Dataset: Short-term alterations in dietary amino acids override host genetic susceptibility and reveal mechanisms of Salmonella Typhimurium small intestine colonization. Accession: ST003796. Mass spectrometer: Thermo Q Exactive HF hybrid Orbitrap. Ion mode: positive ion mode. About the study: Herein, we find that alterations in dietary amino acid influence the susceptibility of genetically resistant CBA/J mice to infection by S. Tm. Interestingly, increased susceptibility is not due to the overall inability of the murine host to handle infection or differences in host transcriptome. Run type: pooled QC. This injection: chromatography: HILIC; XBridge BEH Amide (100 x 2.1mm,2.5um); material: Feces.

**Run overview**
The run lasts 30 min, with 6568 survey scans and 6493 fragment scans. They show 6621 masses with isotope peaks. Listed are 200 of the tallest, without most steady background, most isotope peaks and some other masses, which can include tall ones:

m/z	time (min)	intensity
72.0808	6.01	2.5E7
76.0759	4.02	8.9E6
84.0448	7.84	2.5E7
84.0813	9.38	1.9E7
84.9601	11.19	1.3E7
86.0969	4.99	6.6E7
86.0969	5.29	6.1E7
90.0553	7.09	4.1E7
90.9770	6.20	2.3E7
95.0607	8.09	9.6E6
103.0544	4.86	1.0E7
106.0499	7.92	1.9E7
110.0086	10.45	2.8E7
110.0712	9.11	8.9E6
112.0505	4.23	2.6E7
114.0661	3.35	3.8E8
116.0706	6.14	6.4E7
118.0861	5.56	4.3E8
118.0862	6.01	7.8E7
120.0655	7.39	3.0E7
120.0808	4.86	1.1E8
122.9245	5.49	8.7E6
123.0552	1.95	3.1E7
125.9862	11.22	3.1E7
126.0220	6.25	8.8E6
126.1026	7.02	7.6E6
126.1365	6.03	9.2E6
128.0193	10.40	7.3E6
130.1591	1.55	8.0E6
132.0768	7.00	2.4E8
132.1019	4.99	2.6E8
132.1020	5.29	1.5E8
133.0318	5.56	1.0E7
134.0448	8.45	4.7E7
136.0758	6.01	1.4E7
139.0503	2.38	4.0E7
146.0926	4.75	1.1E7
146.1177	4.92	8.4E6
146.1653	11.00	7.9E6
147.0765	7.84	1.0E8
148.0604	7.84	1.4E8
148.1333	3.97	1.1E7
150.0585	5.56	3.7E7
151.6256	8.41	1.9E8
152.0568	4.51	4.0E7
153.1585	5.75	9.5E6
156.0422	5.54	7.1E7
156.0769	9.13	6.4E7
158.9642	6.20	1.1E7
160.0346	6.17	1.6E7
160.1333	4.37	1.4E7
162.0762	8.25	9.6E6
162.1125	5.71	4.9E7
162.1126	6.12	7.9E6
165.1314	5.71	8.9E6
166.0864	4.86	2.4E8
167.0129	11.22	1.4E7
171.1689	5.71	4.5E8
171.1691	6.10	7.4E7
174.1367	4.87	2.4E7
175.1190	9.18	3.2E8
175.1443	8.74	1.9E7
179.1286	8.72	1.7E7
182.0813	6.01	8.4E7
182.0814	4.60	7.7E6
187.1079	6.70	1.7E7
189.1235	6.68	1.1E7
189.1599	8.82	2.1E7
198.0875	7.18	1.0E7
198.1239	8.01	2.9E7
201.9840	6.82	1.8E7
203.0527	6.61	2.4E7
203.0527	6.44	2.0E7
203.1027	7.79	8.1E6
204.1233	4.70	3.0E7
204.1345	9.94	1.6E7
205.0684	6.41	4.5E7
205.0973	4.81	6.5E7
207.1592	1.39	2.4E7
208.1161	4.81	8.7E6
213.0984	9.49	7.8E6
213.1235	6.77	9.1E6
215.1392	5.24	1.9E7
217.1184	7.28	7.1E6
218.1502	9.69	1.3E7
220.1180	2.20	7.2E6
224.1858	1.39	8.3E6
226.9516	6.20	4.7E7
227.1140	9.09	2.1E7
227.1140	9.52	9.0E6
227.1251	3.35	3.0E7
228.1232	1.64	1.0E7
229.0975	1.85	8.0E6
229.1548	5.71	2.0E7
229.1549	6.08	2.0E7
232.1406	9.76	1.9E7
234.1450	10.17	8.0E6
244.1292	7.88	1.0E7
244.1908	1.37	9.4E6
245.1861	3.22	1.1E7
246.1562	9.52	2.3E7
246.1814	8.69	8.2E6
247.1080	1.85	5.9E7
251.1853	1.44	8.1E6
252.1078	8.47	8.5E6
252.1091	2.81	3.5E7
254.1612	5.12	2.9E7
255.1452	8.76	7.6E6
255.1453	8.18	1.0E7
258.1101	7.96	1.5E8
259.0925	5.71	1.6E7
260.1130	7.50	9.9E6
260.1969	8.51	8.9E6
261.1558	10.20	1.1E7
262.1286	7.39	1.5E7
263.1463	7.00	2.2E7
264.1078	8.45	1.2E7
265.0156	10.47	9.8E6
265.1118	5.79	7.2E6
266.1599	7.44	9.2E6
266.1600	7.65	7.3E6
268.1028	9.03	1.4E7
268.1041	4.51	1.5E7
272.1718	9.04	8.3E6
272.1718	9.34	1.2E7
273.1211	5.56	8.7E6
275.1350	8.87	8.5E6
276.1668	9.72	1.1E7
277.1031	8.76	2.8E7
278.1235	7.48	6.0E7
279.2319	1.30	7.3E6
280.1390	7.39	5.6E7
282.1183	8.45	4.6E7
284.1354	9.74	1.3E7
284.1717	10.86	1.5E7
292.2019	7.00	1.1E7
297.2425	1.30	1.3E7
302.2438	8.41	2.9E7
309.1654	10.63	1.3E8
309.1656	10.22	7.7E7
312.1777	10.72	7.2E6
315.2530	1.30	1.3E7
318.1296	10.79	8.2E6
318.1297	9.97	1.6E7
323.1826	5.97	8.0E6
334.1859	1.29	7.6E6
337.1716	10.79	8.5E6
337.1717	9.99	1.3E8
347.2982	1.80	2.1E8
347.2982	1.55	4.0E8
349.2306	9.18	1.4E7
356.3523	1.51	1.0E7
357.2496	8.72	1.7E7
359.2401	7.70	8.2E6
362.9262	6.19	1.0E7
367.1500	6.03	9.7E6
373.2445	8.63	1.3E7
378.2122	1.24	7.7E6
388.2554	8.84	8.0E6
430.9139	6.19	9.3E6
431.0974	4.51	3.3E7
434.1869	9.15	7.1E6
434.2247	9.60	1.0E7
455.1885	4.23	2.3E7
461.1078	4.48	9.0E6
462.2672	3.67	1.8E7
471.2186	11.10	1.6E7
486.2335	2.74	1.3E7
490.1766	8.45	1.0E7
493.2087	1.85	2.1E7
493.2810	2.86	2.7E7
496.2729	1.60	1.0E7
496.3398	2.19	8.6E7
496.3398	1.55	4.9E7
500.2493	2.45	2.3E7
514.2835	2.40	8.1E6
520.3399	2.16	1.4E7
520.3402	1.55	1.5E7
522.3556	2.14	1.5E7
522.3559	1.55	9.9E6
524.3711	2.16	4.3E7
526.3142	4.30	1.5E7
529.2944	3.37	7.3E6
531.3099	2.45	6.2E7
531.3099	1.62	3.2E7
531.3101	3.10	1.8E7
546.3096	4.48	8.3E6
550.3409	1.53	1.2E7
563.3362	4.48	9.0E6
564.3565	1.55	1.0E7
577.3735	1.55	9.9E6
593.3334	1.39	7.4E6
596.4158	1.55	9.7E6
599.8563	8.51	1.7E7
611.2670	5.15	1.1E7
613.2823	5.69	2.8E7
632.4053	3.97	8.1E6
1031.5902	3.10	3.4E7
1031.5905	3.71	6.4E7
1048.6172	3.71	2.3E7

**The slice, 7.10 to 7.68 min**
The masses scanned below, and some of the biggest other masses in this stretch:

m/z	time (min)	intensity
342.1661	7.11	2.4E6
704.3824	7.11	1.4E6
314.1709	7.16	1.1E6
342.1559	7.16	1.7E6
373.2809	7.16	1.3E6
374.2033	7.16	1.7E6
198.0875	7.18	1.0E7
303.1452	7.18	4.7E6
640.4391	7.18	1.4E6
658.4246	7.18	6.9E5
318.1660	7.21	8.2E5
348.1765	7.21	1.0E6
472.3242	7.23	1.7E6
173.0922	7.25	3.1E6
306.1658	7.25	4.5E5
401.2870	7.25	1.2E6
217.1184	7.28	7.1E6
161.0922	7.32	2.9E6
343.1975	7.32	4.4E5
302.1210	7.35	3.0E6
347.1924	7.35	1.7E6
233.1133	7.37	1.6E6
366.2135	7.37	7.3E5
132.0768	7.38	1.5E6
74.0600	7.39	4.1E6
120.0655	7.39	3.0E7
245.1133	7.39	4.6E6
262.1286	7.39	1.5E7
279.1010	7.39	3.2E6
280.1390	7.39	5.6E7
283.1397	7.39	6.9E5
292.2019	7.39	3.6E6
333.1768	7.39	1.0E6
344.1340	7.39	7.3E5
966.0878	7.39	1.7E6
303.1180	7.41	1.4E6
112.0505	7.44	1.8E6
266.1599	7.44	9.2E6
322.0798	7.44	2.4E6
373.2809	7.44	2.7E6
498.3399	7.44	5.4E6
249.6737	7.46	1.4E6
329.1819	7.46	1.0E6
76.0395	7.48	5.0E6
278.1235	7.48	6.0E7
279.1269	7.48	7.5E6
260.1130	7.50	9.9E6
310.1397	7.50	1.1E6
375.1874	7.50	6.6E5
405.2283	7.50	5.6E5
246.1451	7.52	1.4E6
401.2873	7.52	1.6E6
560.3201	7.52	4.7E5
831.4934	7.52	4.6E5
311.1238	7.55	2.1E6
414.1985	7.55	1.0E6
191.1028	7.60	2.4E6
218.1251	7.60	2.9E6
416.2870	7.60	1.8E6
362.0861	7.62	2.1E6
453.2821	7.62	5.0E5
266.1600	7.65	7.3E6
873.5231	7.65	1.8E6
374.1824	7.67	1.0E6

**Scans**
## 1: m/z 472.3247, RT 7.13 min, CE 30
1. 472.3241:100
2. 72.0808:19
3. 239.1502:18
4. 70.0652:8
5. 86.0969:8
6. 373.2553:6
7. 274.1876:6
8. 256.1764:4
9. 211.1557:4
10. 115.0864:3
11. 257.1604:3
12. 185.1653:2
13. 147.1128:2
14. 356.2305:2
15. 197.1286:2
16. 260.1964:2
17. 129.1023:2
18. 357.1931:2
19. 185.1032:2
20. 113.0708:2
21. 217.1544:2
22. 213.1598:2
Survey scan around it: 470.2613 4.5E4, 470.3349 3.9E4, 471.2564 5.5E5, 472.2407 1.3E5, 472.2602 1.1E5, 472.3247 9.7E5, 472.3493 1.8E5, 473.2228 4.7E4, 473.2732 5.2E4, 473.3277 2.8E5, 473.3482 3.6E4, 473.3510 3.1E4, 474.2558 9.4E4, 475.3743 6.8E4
Ion C21H42N7O5+, likely [M+H]+ of C21H41N7O5; structure open. Class: Polypeptides. A better scan would help confirm this.
Peak formulas, by exact mass:
  m/z 472.3241 C21H42N7O5+ (precursor)
  m/z 373.2553 C16H33N6O4+ (C5H9NO lost)
  m/z 274.1876 C11H24N5O3+
  m/z 260.1964 C12H26N3O3+
  m/z 257.1604 C11H21N4O3+
  m/z 256.1764 C11H22N5O2+
  m/z 239.1502 C11H19N4O2+
  m/z 217.1544 C10H21N2O3+
  m/z 213.1598 C11H21N2O2+
  m/z 211.1557 C10H19N4O+
  m/z 197.1286 C10H17N2O2+
  m/z 185.1653 C10H21N2O+
  m/z 185.1032 C7H13N4O2+
  m/z 147.1128 C6H15N2O2+
  m/z 129.1023 C6H13N2O+
  m/z 115.0864 C5H11N2O+
  m/z 113.0708 C5H9N2O+
  m/z 86.0969 C5H12N+
  m/z 72.0808 C4H10N+
  m/z 70.0652 C4H8N+

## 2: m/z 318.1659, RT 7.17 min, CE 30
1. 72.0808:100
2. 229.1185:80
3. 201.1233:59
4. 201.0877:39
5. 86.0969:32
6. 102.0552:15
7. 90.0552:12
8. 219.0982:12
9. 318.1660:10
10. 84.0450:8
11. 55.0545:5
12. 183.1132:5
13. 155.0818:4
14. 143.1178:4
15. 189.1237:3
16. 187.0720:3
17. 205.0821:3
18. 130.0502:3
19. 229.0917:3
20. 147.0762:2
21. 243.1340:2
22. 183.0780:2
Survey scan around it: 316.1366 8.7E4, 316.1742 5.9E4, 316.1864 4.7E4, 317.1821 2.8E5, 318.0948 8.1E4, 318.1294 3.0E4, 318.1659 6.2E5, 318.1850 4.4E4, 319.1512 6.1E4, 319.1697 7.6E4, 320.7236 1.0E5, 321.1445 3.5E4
Ion C13H24N3O6+, likely [M+H]+ of C13H23N3O6; structure open.
Peak formulas, by exact mass:
  m/z 318.1660 C13H24N3O6+ (precursor)
  m/z 229.1185 C10H17N2O4+ (C3H7NO2 lost)
  m/z 219.0982 C8H15N2O5+ (C5H9NO lost)
  m/z 201.1233 C9H17N2O3+
  m/z 201.0877 C8H13N2O4+
  m/z 183.1132 C9H15N2O2+
  m/z 155.0818 C7H11N2O2+
  m/z 102.0552 C4H8NO2+
  m/z 90.0552 C3H8NO2+
  m/z 86.0969 C5H12N+
  m/z 84.0450 C4H6NO+
  m/z 72.0808 C4H10N+
  m/z 55.0545 C4H7+

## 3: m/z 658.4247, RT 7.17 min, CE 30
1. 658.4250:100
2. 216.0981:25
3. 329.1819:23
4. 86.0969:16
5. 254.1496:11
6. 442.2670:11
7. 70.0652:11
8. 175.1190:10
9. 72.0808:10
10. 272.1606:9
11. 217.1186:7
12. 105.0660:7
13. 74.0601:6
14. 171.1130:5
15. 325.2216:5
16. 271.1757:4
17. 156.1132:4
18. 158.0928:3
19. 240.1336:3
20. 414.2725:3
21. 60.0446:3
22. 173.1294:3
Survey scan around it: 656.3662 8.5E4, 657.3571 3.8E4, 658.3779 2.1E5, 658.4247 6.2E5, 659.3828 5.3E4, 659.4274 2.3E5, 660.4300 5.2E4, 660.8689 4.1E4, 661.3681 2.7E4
By mass alone: 171.1130 C8H15N2O2+, 158.0928 C6H12N3O2+, 156.1132 C7H14N3O+, 105.0660 C3H9N2O2+, 86.0969 C5H12N+, 74.0601 C3H8NO+, 72.0808 C4H10N+, 70.0652 C4H8N+, 60.0446 C2H6NO+. Often a marker: 86.0969 (leucine or isoleucine immonium), 70.0652 (proline immonium); isomers are possible. No confident formula. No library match.

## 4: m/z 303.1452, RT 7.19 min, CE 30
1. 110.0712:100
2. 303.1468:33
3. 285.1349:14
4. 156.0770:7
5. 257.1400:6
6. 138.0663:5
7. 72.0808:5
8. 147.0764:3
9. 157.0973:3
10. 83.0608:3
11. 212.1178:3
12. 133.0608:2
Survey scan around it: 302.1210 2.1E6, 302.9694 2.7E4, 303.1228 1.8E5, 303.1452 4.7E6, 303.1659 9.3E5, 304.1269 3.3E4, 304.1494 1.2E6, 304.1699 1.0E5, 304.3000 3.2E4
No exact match. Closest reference: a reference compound, O=C(Cc1ccccc1)NC(Cc1cnc[nH]1)C(=O)O ([M+H]+ 274.1186), shifted by +29.0265 (+CH3N). 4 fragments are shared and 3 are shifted. That gives C15H18N4O3 ([M+H]+). Treat the relationship as a lead only.
Peak formulas, by exact mass:
  m/z 303.1468 C15H19N4O3+ (precursor)
  m/z 285.1349 C15H17N4O2+ (H2O lost)
  m/z 257.1400 C14H17N4O+ (CH2O2 lost)
  m/z 156.0770 C6H10N3O2+
  m/z 110.0712 C5H8N3+
  m/z 83.0608 C4H7N2+

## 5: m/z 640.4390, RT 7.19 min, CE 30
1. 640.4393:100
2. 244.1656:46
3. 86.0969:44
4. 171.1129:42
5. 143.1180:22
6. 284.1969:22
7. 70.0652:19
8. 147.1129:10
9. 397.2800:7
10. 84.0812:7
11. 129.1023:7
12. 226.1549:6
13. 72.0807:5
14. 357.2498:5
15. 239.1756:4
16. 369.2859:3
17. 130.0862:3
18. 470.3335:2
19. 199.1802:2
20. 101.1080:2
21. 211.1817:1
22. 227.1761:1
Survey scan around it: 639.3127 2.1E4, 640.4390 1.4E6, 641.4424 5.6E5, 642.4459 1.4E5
Ion C31H58N7O7+, likely [M+H]+ of C31H57N7O7; structure open.
Peak formulas, by exact mass:
  m/z 640.4393 C31H58N7O7+ (precursor)
  m/z 470.3335 C23H44N5O5+
  m/z 397.2800 C18H35N7O3+•
  m/z 369.2859 C19H37N4O3+
  m/z 357.2498 C17H33N4O4+
  m/z 284.1969 C14H26N3O3+
  m/z 244.1656 C11H22N3O3+
  m/z 239.1756 C13H23N2O2+
  m/z 226.1549 C11H20N3O2+
  m/z 199.1802 C11H23N2O+
  m/z 171.1129 C8H15N2O2+
  m/z 147.1129 C6H15N2O2+
  m/z 143.1180 C7H15N2O+
  m/z 130.0862 C6H12NO2+
  m/z 129.1023 C6H13N2O+
  m/z 101.1080 C5H13N2+
  m/z 86.0969 C5H12N+
  m/z 84.0812 C5H10N+
  m/z 72.0807 C4H10N+
  m/z 70.0652 C4H8N+

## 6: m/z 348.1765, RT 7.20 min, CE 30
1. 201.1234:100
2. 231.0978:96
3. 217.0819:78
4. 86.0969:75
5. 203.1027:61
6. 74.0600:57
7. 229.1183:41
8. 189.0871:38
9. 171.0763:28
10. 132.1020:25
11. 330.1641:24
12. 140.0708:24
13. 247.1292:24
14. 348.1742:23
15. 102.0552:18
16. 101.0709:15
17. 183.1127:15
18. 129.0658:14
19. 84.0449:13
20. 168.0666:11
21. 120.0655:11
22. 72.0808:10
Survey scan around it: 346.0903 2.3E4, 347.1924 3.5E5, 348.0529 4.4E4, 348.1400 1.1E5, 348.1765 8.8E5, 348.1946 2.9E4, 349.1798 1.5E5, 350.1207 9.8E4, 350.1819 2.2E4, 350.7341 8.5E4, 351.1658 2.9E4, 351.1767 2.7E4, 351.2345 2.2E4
Ion C14H26N3O7+, likely [M+H]+ of C14H25N3O7; structure open.
Peak formulas, by exact mass:
  m/z 348.1742 C14H26N3O7+ (precursor)
  m/z 247.1292 C10H19N2O5+
  m/z 231.0978 C9H15N2O5+
  m/z 229.1183 C10H17N2O4+
  m/z 217.0819 C8H13N2O5+
  m/z 203.1027 C8H15N2O4+
  m/z 201.1234 C9H17N2O3+
  m/z 189.0871 C7H13N2O4+
  m/z 183.1127 C9H15N2O2+
  m/z 171.0763 C7H11N2O3+
  m/z 168.0666 C8H10NO3+
  m/z 140.0708 C7H10NO2+
  m/z 132.1020 C6H14NO2+
  m/z 129.0658 C5H9N2O2+
  m/z 120.0655 C4H10NO3+
  m/z 102.0552 C4H8NO2+
  m/z 101.0709 C4H9N2O+
  m/z 86.0969 C5H12N+
  m/z 84.0449 C4H6NO+
  m/z 74.0600 C3H8NO+
  m/z 72.0808 C4H10N+

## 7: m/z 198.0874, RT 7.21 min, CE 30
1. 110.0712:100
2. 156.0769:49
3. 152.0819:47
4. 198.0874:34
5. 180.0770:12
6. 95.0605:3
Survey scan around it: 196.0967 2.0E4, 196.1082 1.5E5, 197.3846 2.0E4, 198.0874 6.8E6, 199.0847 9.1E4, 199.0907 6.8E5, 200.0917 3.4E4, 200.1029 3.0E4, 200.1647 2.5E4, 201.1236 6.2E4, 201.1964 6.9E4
N-Acetylhistidine, C8H11N3O3, [M+H]+, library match (level 2). SMILES CC(=O)NC(Cc1cnc[nH]1)C(=O)O. Compound class: Carboxylic acids and derivatives.
Peak formulas, by exact mass:
  m/z 198.0874 C8H12N3O3+ (precursor)
  m/z 180.0770 C8H10N3O2+ (H2O lost)
  m/z 156.0769 C6H10N3O2+ (C2H2O lost)
  m/z 152.0819 C7H10N3O+ (CH2O2 lost)
  m/z 110.0712 C5H8N3+ histidine immonium
  m/z 95.0605 C5H7N2+

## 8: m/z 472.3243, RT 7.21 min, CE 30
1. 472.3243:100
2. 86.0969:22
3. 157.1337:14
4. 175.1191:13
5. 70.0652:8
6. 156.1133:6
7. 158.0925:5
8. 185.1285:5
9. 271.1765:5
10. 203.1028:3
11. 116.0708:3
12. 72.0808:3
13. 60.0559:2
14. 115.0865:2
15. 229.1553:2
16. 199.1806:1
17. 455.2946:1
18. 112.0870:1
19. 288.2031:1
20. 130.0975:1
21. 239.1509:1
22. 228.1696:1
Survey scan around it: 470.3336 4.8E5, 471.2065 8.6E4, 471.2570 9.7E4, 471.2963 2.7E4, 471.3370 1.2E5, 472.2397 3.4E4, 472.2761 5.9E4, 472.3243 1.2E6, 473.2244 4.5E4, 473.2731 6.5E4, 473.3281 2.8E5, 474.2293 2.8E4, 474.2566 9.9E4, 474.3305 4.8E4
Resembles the [M+H]+ spectrum of leucylleucylarginine (CC(C)CC(N)C(=O)NC(CC(C)C)C(=O)NC(CCCN=C(N)N)C(=O)O, m/z 401.2871); the precursor differs by +C3H5NO. 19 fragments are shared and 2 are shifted. So [M+H]+ of C21H41N7O5. The formula is firmer than the structure.
Peak formulas, by exact mass:
  m/z 472.3243 C21H42N7O5+ (precursor)
  m/z 288.2031 C12H26N5O3+
  m/z 271.1765 C12H23N4O3+
  m/z 203.1028 C8H15N2O4+
  m/z 199.1806 C11H23N2O+
  m/z 175.1191 C6H15N4O2+
  m/z 158.0925 C6H12N3O2+
  m/z 157.1337 C8H17N2O+
  m/z 156.1133 C7H14N3O+
  m/z 130.0975 C5H12N3O+
  m/z 116.0708 C5H10NO2+
  m/z 115.0865 C5H11N2O+
  m/z 112.0870 C5H10N3+
  m/z 86.0969 C5H12N+
  m/z 72.0808 C4H10N+
  m/z 70.0652 C4H8N+

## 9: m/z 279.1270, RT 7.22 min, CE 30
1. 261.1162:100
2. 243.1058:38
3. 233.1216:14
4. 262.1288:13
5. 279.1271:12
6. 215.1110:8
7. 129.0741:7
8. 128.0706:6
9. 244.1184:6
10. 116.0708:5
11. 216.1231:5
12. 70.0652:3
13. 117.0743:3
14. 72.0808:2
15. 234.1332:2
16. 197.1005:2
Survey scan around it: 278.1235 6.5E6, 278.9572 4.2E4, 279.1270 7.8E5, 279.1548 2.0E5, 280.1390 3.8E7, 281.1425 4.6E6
Ion formula C11H20NO7+; adduct and structure open. What was isolated is the M+1 isotope of that ion.

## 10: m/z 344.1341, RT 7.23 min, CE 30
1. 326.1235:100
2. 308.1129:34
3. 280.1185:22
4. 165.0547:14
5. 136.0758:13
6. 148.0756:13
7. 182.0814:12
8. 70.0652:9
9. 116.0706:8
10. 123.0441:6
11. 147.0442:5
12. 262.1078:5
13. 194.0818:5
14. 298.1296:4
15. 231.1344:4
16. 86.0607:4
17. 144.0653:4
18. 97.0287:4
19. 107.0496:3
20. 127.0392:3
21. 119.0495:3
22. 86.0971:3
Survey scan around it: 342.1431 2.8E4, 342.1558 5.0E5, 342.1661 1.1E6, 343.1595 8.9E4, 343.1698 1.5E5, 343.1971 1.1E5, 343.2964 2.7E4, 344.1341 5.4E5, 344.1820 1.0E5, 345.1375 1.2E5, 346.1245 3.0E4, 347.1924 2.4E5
Ion C15H22NO8+, likely [M+H]+ of C15H21NO8; structure open.
Peak formulas, by exact mass:
  m/z 326.1235 C15H20NO7+ (H2O lost)
  m/z 308.1129 C15H18NO6+ (2 H2O lost)
  m/z 298.1296 C14H20NO6+ (CH2O2 lost)
  m/z 280.1185 C14H18NO5+ (CH2O2 + H2O lost)
  m/z 262.1078 C14H16NO4+
  m/z 194.0818 C10H12NO3+
  m/z 182.0814 C9H12NO3+
  m/z 165.0547 C9H9O3+
  m/z 148.0756 C9H10NO+
  m/z 147.0442 C9H7O2+
  m/z 136.0758 C8H10NO+
  m/z 123.0441 C7H7O2+
  m/z 116.0706 C5H10NO2+
  m/z 70.0652 C4H8N+
Possible structures for C15H21NO8 [M+H]+ (probability):
  N-(1-deoxy-fructopyranos-1-yl)-tyrosine betaine, O=C(O)C(Cc1ccc(O)cc1)NCC1(O)OCC(O)C(O)C1O: 18%
  N-Fructosyl tyrosine, O=C(O)C(Cc1ccc(O)cc1)NCC1(O)OC(CO)C(O)C1O: 17%
  O=C(O)C(Cc1ccc(O)cc1)NCC(=O)C(O)C(O)C(O)CO: 3%
  other: 62%

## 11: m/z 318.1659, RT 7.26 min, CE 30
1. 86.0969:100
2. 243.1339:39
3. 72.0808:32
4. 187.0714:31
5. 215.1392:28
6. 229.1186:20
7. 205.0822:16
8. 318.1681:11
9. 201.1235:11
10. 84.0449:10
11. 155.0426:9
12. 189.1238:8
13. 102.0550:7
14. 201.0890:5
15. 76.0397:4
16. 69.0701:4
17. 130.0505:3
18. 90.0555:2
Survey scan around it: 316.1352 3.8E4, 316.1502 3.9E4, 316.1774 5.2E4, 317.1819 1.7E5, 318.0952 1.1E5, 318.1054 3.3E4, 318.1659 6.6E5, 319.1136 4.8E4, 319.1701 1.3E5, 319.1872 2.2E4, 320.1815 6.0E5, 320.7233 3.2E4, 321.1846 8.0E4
[M+H]+ of C13H23N3O6; a weak lead is Ile-Glu-Gly, CCC(C)C(N)C(=O)NC(CCC(=O)O)C(=O)NCC(=O)O or something close to it. Class: Polypeptides.
Peak formulas, by exact mass:
  m/z 318.1681 C13H24N3O6+ (precursor)
  m/z 243.1339 C11H19N2O4+ (C2H5NO2 lost)
  m/z 229.1186 C10H17N2O4+ (C3H7NO2 lost)
  m/z 215.1392 C10H19N2O3+
  m/z 205.0822 C7H13N2O5+
  m/z 201.1235 C9H17N2O3+
  m/z 189.1238 C8H17N2O3+
  m/z 187.0714 C7H11N2O4+
  m/z 102.0550 C4H8NO2+
  m/z 86.0969 C5H12N+
  m/z 84.0449 C4H6NO+
  m/z 72.0808 C4H10N+

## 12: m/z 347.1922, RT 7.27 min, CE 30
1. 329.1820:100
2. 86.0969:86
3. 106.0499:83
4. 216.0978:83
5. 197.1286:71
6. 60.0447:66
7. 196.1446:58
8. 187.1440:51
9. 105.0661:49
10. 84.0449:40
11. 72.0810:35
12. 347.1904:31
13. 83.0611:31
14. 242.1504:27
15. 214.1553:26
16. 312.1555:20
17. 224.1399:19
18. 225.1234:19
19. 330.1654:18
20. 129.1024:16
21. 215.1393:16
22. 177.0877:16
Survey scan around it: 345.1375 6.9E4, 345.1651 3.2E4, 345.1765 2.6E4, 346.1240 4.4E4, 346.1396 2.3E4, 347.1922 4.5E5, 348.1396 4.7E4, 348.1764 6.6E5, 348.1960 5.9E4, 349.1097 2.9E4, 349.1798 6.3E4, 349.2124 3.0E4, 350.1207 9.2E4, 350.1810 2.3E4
[M+H]+ of C14H26N4O6; a weak lead is Gln-Leu-Ser, CC(C)CC(NC(=O)C(N)CCC(N)=O)C(=O)NC(CO)C(=O)O or something close to it.
Peak formulas, by exact mass:
  m/z 347.1904 C14H27N4O6+ (precursor)
  m/z 330.1654 C14H24N3O6+ (NH3 lost)
  m/z 329.1820 C14H25N4O5+ (H2O lost)
  m/z 312.1555 C14H22N3O5+ (H2O + NH3 lost)
  m/z 242.1504 C11H20N3O3+
  m/z 225.1234 C11H17N2O3+
  m/z 224.1399 C11H18N3O2+
  m/z 216.0978 C8H14N3O4+
  m/z 215.1393 C10H19N2O3+
  m/z 214.1553 C10H20N3O2+
  m/z 197.1286 C10H17N2O2+
  m/z 196.1446 C10H18N3O+
  m/z 187.1440 C9H19N2O2+
  m/z 177.0877 C6H13N2O4+
  m/z 129.1024 C6H13N2O+
  m/z 106.0499 C3H8NO3+
  m/z 105.0661 C3H9N2O2+
  m/z 86.0969 C5H12N+
  m/z 84.0449 C4H6NO+
  m/z 83.0611 C4H7N2+
  m/z 72.0810 C4H10N+
  m/z 60.0447 C2H6NO+
Possible structures for C14H26N4O6 [M+H]+ (probability):
  Gln-Leu-Ser, CC(C)CC(NC(=O)C(N)CCC(N)=O)C(=O)NC(CO)C(=O)O: 40%
  Gln-Ile-Ser, CCC(C)C(NC(=O)C(N)CCC(N)=O)C(=O)NC(CO)C(=O)O: 5%
  other: 55%

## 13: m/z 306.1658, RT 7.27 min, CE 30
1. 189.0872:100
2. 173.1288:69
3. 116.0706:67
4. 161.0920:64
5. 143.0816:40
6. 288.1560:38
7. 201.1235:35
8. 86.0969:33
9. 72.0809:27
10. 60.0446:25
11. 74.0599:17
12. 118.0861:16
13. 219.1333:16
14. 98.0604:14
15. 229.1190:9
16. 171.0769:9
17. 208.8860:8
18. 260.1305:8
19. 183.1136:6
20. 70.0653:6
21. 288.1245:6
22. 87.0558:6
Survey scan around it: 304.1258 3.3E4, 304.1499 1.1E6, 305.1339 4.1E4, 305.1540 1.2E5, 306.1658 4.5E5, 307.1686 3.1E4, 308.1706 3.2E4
[M+H]+ of C12H23N3O6; a weak lead is Ser-Thr-Val, CC(C)C(NC(=O)C(NC(=O)C(N)CO)C(C)O)C(=O)O or something close to it.
Peak formulas, by exact mass:
  m/z 288.1560 C12H22N3O5+ (H2O lost)
  m/z 229.1190 C10H17N2O4+ (C2H7NO2 lost)
  m/z 219.1333 C9H19N2O4+ (C3H5NO2 lost)
  m/z 201.1235 C9H17N2O3+
  m/z 189.0872 C7H13N2O4+
  m/z 183.1136 C9H15N2O2+
  m/z 173.1288 C8H17N2O2+
  m/z 171.0769 C7H11N2O3+
  m/z 161.0920 C6H13N2O3+
  m/z 143.0816 C6H11N2O2+
  m/z 118.0861 C5H12NO2+
  m/z 116.0706 C5H10NO2+
  m/z 98.0604 C5H8NO+
  m/z 87.0558 C3H7N2O+
  m/z 86.0969 C5H12N+
  m/z 74.0599 C3H8NO+
  m/z 72.0809 C4H10N+
  m/z 70.0653 C4H8N+
  m/z 60.0446 C2H6NO+
Possible structures for C12H23N3O6 [M+H]+ (probability):
  Ser-Thr-Val, CC(C)C(NC(=O)C(NC(=O)C(N)CO)C(C)O)C(=O)O: 36%
  other: 64%

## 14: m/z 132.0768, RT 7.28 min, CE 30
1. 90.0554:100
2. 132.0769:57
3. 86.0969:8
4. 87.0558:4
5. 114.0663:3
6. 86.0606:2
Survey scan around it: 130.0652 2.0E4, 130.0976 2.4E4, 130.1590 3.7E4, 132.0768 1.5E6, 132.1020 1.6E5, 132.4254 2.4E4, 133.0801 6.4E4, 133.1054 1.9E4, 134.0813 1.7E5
[M+H]+ of C4H9N3O2, probably Creatine, CN(CC(=O)O)C(=N)N. Class: Carboxylic acids and derivatives.
Peak formulas, by exact mass:
  m/z 132.0769 C4H10N3O2+ (precursor)
  m/z 90.0554 C3H8NO2+ (CH2N2 lost)
Possible structures for C4H9N3O2 [M+H]+ (probability):
  Creatine, CN(CC(=O)O)C(=N)N: 89%
  other: 11%

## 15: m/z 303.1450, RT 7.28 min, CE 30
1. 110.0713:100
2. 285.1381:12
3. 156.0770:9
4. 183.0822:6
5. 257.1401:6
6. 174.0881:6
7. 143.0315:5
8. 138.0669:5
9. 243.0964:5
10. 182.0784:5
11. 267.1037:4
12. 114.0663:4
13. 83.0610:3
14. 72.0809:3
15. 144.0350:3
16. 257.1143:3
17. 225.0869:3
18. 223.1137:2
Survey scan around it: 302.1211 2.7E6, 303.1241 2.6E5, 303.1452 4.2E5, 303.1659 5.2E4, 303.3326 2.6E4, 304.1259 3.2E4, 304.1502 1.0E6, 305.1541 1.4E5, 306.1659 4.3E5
By mass alone: 156.0770 C6H10N3O2+, 110.0713 C5H8N3+. Often a marker: 110.0713 (histidine immonium); isomers are possible. No confident formula. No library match.

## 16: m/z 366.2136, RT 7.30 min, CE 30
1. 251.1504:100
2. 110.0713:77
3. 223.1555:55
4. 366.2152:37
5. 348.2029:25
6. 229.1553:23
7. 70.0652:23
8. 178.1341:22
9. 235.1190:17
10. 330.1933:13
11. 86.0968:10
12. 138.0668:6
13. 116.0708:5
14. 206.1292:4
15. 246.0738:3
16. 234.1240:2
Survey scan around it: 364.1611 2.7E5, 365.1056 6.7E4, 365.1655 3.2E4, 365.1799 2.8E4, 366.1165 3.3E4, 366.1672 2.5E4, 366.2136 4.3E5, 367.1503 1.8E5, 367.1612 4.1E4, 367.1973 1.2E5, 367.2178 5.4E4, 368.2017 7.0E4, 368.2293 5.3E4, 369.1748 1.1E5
Ion C17H28N5O4+, likely [M+H]+ of C17H27N5O4; structure open. Class: Carboxylic acids and derivatives.
Peak formulas, by exact mass:
  m/z 366.2152 C17H28N5O4+ (precursor)
  m/z 348.2029 C17H26N5O3+ (H2O lost)
  m/z 330.1933 C17H24N5O2+ (2 H2O lost)
  m/z 251.1504 C12H19N4O2+
  m/z 235.1190 C11H15N4O2+
  m/z 229.1553 C11H21N2O3+
  m/z 223.1555 C11H19N4O+
  m/z 178.1341 C10H16N3+
  m/z 138.0668 C6H8N3O+
  m/z 116.0708 C5H10NO2+
  m/z 110.0713 C5H8N3+
  m/z 86.0968 C5H12N+
  m/z 70.0652 C4H8N+
Possible structures for C17H27N5O4 [M+H]+ (probability):
  CCC(C)C(NC(=O)C(N)Cc1cnc[nH]1)C(=O)N1CCCC1C(=O)O: 17%
  CC(C)CC(NC(=O)C(N)Cc1cnc[nH]1)C(=O)N1CCCC1C(=O)O: 16%
  other: 67%

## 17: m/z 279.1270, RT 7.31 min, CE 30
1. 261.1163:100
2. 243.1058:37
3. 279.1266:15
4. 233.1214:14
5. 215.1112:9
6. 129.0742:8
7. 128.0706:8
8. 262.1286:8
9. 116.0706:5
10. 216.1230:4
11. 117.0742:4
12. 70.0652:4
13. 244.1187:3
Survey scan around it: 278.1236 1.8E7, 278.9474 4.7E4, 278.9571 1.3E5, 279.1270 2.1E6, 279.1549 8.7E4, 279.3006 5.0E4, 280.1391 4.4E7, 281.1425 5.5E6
Ion formula C11H20NO7+; adduct and structure open. What was isolated is the M+1 isotope of that ion.

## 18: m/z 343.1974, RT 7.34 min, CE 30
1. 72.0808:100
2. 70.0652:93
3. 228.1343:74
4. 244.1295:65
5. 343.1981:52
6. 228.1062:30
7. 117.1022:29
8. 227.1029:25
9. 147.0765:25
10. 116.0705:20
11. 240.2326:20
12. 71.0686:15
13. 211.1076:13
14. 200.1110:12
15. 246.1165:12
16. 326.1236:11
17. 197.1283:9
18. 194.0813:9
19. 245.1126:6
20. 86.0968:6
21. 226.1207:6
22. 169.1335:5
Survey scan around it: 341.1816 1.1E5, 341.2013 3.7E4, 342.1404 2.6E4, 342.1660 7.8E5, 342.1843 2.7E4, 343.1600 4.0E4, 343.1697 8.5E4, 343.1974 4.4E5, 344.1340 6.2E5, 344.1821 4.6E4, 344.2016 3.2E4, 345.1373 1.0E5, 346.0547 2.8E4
[M+H]+ of C15H26N4O5; a weak lead is Val-Gln-Pro, CC(C)C(N)C(=O)NC(CCC(N)=O)C(=O)N1CCCC1C(=O)O or something close to it. Class: Carboxylic acids and derivatives.
Peak formulas, by exact mass:
  m/z 343.1981 C15H27N4O5+ (precursor)
  m/z 245.1126 C10H17N2O5+ (C5H10N2 lost)
  m/z 244.1295 C10H18N3O4+ (C5H9NO lost)
  m/z 228.1343 C10H18N3O3+
  m/z 227.1029 C10H15N2O4+
  m/z 211.1076 C10H15N2O3+
  m/z 197.1283 C10H17N2O2+
  m/z 194.0813 C10H12NO3+
  m/z 169.1335 C9H17N2O+
  m/z 147.0765 C5H11N2O3+
  m/z 117.1022 C5H13N2O+
  m/z 116.0705 C5H10NO2+
  m/z 86.0968 C5H12N+
  m/z 72.0808 C4H10N+
  m/z 70.0652 C4H8N+

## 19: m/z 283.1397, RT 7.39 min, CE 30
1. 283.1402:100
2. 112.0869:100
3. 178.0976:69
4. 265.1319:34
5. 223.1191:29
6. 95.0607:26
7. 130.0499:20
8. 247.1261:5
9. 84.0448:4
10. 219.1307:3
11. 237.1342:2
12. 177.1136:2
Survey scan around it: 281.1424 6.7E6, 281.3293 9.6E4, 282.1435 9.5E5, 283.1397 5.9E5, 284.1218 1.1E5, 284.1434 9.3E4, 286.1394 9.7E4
Best ion formula, uncertain: C12H19N4O4+. The call may need more than this one scan.
Peak formulas, by exact mass:
  m/z 283.1402 C12H19N4O4+ (precursor)
  m/z 223.1191 C10H15N4O2+ (C2H4O2 lost)
  m/z 178.0976 C9H12N3O+
  m/z 130.0499 C5H8NO3+
  m/z 112.0869 C5H10N3+
  m/z 95.0607 C5H7N2+

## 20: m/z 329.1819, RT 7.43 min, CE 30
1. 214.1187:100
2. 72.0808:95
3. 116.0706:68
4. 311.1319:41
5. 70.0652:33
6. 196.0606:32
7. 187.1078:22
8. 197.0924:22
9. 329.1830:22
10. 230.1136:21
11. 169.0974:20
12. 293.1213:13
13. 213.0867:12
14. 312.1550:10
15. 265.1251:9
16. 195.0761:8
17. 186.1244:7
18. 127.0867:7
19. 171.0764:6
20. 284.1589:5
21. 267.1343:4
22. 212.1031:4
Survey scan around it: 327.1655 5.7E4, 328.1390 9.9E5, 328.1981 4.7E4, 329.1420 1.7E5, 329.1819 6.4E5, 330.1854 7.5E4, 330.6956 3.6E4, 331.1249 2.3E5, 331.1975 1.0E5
[M+H]+ of C14H24N4O5; a weak lead is Val-Asn-Pro, CC(C)C(N)C(=O)NC(CC(N)=O)C(=O)N1CCCC1C(=O)O or something close to it. Class: Polypeptides.
Peak formulas, by exact mass:
  m/z 329.1830 C14H25N4O5+ (precursor)
  m/z 312.1550 C14H22N3O5+ (NH3 lost)
  m/z 267.1343 C13H19N2O4+ (CH6N2O lost)
  m/z 230.1136 C9H16N3O4+ (C5H9NO lost)
  m/z 214.1187 C9H16N3O3+
  m/z 213.0867 C9H13N2O4+
  m/z 197.0924 C9H13N2O3+
  m/z 196.0606 C9H10NO4+
  m/z 195.0761 C9H11N2O3+
  m/z 187.1078 C8H15N2O3+
  m/z 186.1244 C8H16N3O2+
  m/z 171.0764 C7H11N2O3+
  m/z 169.0974 C8H13N2O2+
  m/z 127.0867 C6H11N2O+
  m/z 116.0706 C5H10NO2+
  m/z 72.0808 C4H10N+
  m/z 70.0652 C4H8N+

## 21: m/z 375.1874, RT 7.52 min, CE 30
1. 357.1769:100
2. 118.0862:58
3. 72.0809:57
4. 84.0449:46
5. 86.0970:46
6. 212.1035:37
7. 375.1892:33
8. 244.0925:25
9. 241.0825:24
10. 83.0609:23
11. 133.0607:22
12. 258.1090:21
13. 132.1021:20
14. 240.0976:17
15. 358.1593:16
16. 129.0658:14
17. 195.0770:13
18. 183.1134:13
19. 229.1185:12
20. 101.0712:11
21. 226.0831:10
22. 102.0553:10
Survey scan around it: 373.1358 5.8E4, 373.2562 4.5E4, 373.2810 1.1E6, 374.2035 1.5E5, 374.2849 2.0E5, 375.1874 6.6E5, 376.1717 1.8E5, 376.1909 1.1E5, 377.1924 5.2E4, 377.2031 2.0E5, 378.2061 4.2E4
[M+H]+ of C15H26N4O7; a weak lead is Gln-Glu-Val, CC(C)C(NC(=O)C(CCC(=O)O)NC(=O)C(N)CCC(N)=O)C(=O)O or something close to it.
Peak formulas, by exact mass:
  m/z 375.1892 C15H27N4O7+ (precursor)
  m/z 357.1769 C15H25N4O6+ (H2O lost)
  m/z 258.1090 C10H16N3O5+
  m/z 244.0925 C9H14N3O5+
  m/z 241.0825 C10H13N2O5+
  m/z 240.0976 C10H14N3O4+
  m/z 229.1185 C10H17N2O4+
  m/z 226.0831 C9H12N3O4+
  m/z 212.1035 C9H14N3O3+
  m/z 195.0770 C9H11N2O3+
  m/z 183.1134 C9H15N2O2+
  m/z 133.0607 C4H9N2O3+
  m/z 132.1021 C6H14NO2+
  m/z 129.0658 C5H9N2O2+
  m/z 118.0862 C5H12NO2+
  m/z 102.0553 C4H8NO2+
  m/z 101.0712 C4H9N2O+
  m/z 86.0970 C5H12N+
  m/z 84.0449 C4H6NO+
  m/z 83.0609 C4H7N2+
  m/z 72.0809 C4H10N+
Possible structures for C15H26N4O7 [M+H]+ (probability):
  Gln-Glu-Val, CC(C)C(NC(=O)C(CCC(=O)O)NC(=O)C(N)CCC(N)=O)C(=O)O: 35%
  Glu-Gln-Val, CC(C)C(NC(=O)C(CCC(N)=O)NC(=O)C(N)CCC(=O)O)C(=O)O: 9%
  other: 56%

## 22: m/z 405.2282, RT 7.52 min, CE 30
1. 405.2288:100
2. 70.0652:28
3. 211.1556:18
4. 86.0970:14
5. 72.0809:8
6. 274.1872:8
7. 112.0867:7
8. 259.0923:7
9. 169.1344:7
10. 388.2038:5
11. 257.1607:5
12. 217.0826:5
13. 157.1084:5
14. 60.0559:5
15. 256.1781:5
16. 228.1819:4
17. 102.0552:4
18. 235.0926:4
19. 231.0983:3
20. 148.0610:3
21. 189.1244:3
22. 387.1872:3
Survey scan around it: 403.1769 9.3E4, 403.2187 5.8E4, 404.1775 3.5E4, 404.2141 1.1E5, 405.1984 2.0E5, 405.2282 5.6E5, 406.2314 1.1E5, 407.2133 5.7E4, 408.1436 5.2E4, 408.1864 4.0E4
By mass alone: 157.1084 C6H13N4O+, 148.0610 C5H10NO4+, 112.0867 C5H10N3+, 102.0552 C4H8NO2+, 72.0809 C4H10N+, 70.0652 C4H8N+. Often a marker: 70.0652 (proline immonium); isomers are possible. No confident formula. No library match.

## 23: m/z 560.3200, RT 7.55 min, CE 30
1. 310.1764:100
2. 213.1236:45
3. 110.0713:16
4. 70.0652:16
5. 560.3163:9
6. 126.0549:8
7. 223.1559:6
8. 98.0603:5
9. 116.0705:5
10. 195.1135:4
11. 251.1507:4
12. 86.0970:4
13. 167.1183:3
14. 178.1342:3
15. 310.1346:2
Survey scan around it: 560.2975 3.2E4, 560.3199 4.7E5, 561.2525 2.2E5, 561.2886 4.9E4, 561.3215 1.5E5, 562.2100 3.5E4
Ion C27H42N7O6+, likely [M+H]+ of C27H41N7O6; structure open.
Peak formulas, by exact mass:
  m/z 560.3163 C27H42N7O6+ (precursor)
  m/z 310.1764 C15H24N3O4+
  m/z 251.1507 C12H19N4O2+
  m/z 223.1559 C11H19N4O+
  m/z 213.1236 C10H17N2O3+
  m/z 195.1135 C10H15N2O2+
  m/z 126.0549 C6H8NO2+
  m/z 116.0705 C5H10NO2+
  m/z 110.0713 C5H8N3+
  m/z 98.0603 C5H8NO+
  m/z 70.0652 C4H8N+

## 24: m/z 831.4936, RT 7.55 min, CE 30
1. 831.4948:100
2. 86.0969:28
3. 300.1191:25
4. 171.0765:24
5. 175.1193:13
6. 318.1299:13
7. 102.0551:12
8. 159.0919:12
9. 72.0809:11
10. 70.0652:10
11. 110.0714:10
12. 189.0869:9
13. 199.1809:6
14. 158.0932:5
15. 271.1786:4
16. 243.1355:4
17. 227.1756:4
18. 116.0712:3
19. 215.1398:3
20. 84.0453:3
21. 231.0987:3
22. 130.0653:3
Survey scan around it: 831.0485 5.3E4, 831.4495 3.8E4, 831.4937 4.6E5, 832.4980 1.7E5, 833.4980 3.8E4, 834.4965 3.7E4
Best ion formula, uncertain: C36H67N10O12+.
Peak formulas, by exact mass:
  m/z 831.4948 C36H67N10O12+ (precursor)
  m/z 318.1299 C12H20N3O7+
  m/z 300.1191 C12H18N3O6+
  m/z 243.1355 C12H15N6+
  m/z 227.1756 C12H23N2O2+
  m/z 215.1398 C10H19N2O3+
  m/z 199.1809 C11H23N2O+
  m/z 189.0869 C7H13N2O4+
  m/z 175.1193 C6H15N4O2+
  m/z 171.0765 C7H11N2O3+
  m/z 159.0919 C10H11N2+
  m/z 158.0932 C6H12N3O2+
  m/z 130.0653 C9H8N+
  m/z 116.0712 C5H10NO2+
  m/z 110.0714 C5H8N3+
  m/z 102.0551 C4H8NO2+
  m/z 86.0969 C5H12N+
  m/z 84.0453 C4H6NO+
  m/z 72.0809 C4H10N+
  m/z 70.0652 C4H8N+

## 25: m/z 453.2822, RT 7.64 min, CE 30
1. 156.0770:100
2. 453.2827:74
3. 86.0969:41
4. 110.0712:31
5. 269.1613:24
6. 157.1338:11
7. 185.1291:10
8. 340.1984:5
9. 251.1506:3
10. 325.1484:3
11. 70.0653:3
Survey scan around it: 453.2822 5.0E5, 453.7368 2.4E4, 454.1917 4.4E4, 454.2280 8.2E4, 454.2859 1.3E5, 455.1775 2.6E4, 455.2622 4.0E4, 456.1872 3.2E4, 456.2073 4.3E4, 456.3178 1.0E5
[M+H]+ of C21H36N6O5; a weak lead is Ala-Leu-Leu-His, CC(C)CC(NC(=O)C(C)N)C(=O)NC(CC(C)C)C(=O)NC(Cc1cnc[nH]1)C(=O)O or something close to it. Class: Polypeptides.
Peak formulas, by exact mass:
  m/z 453.2827 C21H37N6O5+ (precursor)
  m/z 340.1984 C15H26N5O4+
  m/z 269.1613 C12H21N4O3+
  m/z 185.1291 C9H17N2O2+
  m/z 157.1338 C8H17N2O+
  m/z 156.0770 C6H10N3O2+
  m/z 110.0712 C5H8N3+
  m/z 86.0969 C5H12N+

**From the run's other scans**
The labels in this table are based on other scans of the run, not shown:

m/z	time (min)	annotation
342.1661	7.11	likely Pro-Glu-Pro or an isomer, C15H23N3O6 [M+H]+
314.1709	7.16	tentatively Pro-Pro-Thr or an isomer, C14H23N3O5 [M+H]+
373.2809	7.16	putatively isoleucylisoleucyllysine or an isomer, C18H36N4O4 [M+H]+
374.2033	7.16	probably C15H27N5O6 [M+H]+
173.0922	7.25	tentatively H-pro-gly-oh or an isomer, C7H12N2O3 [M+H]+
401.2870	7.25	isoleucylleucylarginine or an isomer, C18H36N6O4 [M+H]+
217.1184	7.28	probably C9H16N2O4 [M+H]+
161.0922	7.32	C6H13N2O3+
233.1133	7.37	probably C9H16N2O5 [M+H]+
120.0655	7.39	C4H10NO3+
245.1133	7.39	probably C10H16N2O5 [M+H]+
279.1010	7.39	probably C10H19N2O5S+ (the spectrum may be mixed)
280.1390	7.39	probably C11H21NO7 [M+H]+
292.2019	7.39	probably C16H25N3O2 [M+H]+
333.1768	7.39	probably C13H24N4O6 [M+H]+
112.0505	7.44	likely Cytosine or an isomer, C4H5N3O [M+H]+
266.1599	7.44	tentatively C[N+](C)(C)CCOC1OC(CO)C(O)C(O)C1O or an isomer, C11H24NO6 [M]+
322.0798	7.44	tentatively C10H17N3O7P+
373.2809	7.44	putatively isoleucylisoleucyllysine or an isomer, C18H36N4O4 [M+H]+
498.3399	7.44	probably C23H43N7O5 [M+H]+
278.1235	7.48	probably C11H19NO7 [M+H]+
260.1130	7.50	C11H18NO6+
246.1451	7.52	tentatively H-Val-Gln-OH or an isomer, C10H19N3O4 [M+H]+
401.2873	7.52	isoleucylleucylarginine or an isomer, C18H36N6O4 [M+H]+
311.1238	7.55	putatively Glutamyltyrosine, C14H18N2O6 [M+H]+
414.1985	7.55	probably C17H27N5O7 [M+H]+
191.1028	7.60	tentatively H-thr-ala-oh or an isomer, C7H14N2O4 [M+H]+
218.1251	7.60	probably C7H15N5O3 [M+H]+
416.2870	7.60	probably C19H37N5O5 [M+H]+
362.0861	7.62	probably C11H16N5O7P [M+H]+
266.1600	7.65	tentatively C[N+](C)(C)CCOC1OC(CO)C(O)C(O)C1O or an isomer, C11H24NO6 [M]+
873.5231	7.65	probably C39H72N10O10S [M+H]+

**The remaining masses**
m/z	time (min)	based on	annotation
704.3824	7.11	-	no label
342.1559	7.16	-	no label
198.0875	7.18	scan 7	putatively N-Acetylhistidine, C8H11N3O3 [M+H]+
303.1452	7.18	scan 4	probably C15H18N4O3 [M+H]+
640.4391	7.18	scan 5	probably C31H57N7O7 [M+H]+
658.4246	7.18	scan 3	no label
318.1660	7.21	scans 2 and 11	tentatively Ile-Glu-Gly or an isomer, C13H23N3O6 [M+H]+
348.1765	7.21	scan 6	probably C14H25N3O7 [M+H]+
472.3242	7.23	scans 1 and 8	probably C21H41N7O5 [M+H]+
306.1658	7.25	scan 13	tentatively Ser-Thr-Val or an isomer, C12H23N3O6 [M+H]+
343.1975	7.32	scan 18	tentatively Val-Gln-Pro or an isomer, C15H26N4O5 [M+H]+
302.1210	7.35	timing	probably [M+Na]+ of the molecule that gives 280.1390 (C11H21NO7)
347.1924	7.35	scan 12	tentatively Gln-Leu-Ser or an isomer, C14H26N4O6 [M+H]+
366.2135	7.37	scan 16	probably C17H27N5O4 [M+H]+
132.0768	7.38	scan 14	likely Creatine, C4H9N3O2 [M+H]+
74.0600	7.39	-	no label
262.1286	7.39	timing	probably [M+H-H2O]+ of the molecule that gives 280.1390 (C11H21NO7)
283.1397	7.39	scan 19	tentatively C12H19N4O4+
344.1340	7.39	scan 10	probably C15H21NO8 [M+H]+
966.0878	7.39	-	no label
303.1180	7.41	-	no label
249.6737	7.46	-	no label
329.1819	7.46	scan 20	tentatively Val-Asn-Pro or an isomer, C14H24N4O5 [M+H]+
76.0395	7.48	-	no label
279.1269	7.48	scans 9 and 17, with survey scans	probably an isotope peak of 278.1235
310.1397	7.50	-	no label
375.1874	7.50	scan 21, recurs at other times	tentatively Gln-Glu-Val or an isomer, C15H26N4O7 [M+H]+ (perhaps background, or a peak's tail)
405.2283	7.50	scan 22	no label
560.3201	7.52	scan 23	probably C27H41N7O6 [M+H]+
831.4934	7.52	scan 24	tentatively C36H67N10O12+
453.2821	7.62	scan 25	tentatively Ala-Leu-Leu-His or an isomer, C21H36N6O5 [M+H]+
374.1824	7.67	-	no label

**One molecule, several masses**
- At 7.39 min, 3 masses probably come from one molecule, C11H21NO7: 280.1390 [M+H]+, 302.1210 [M+Na]+ and 262.1286 [M+H-H2O]+.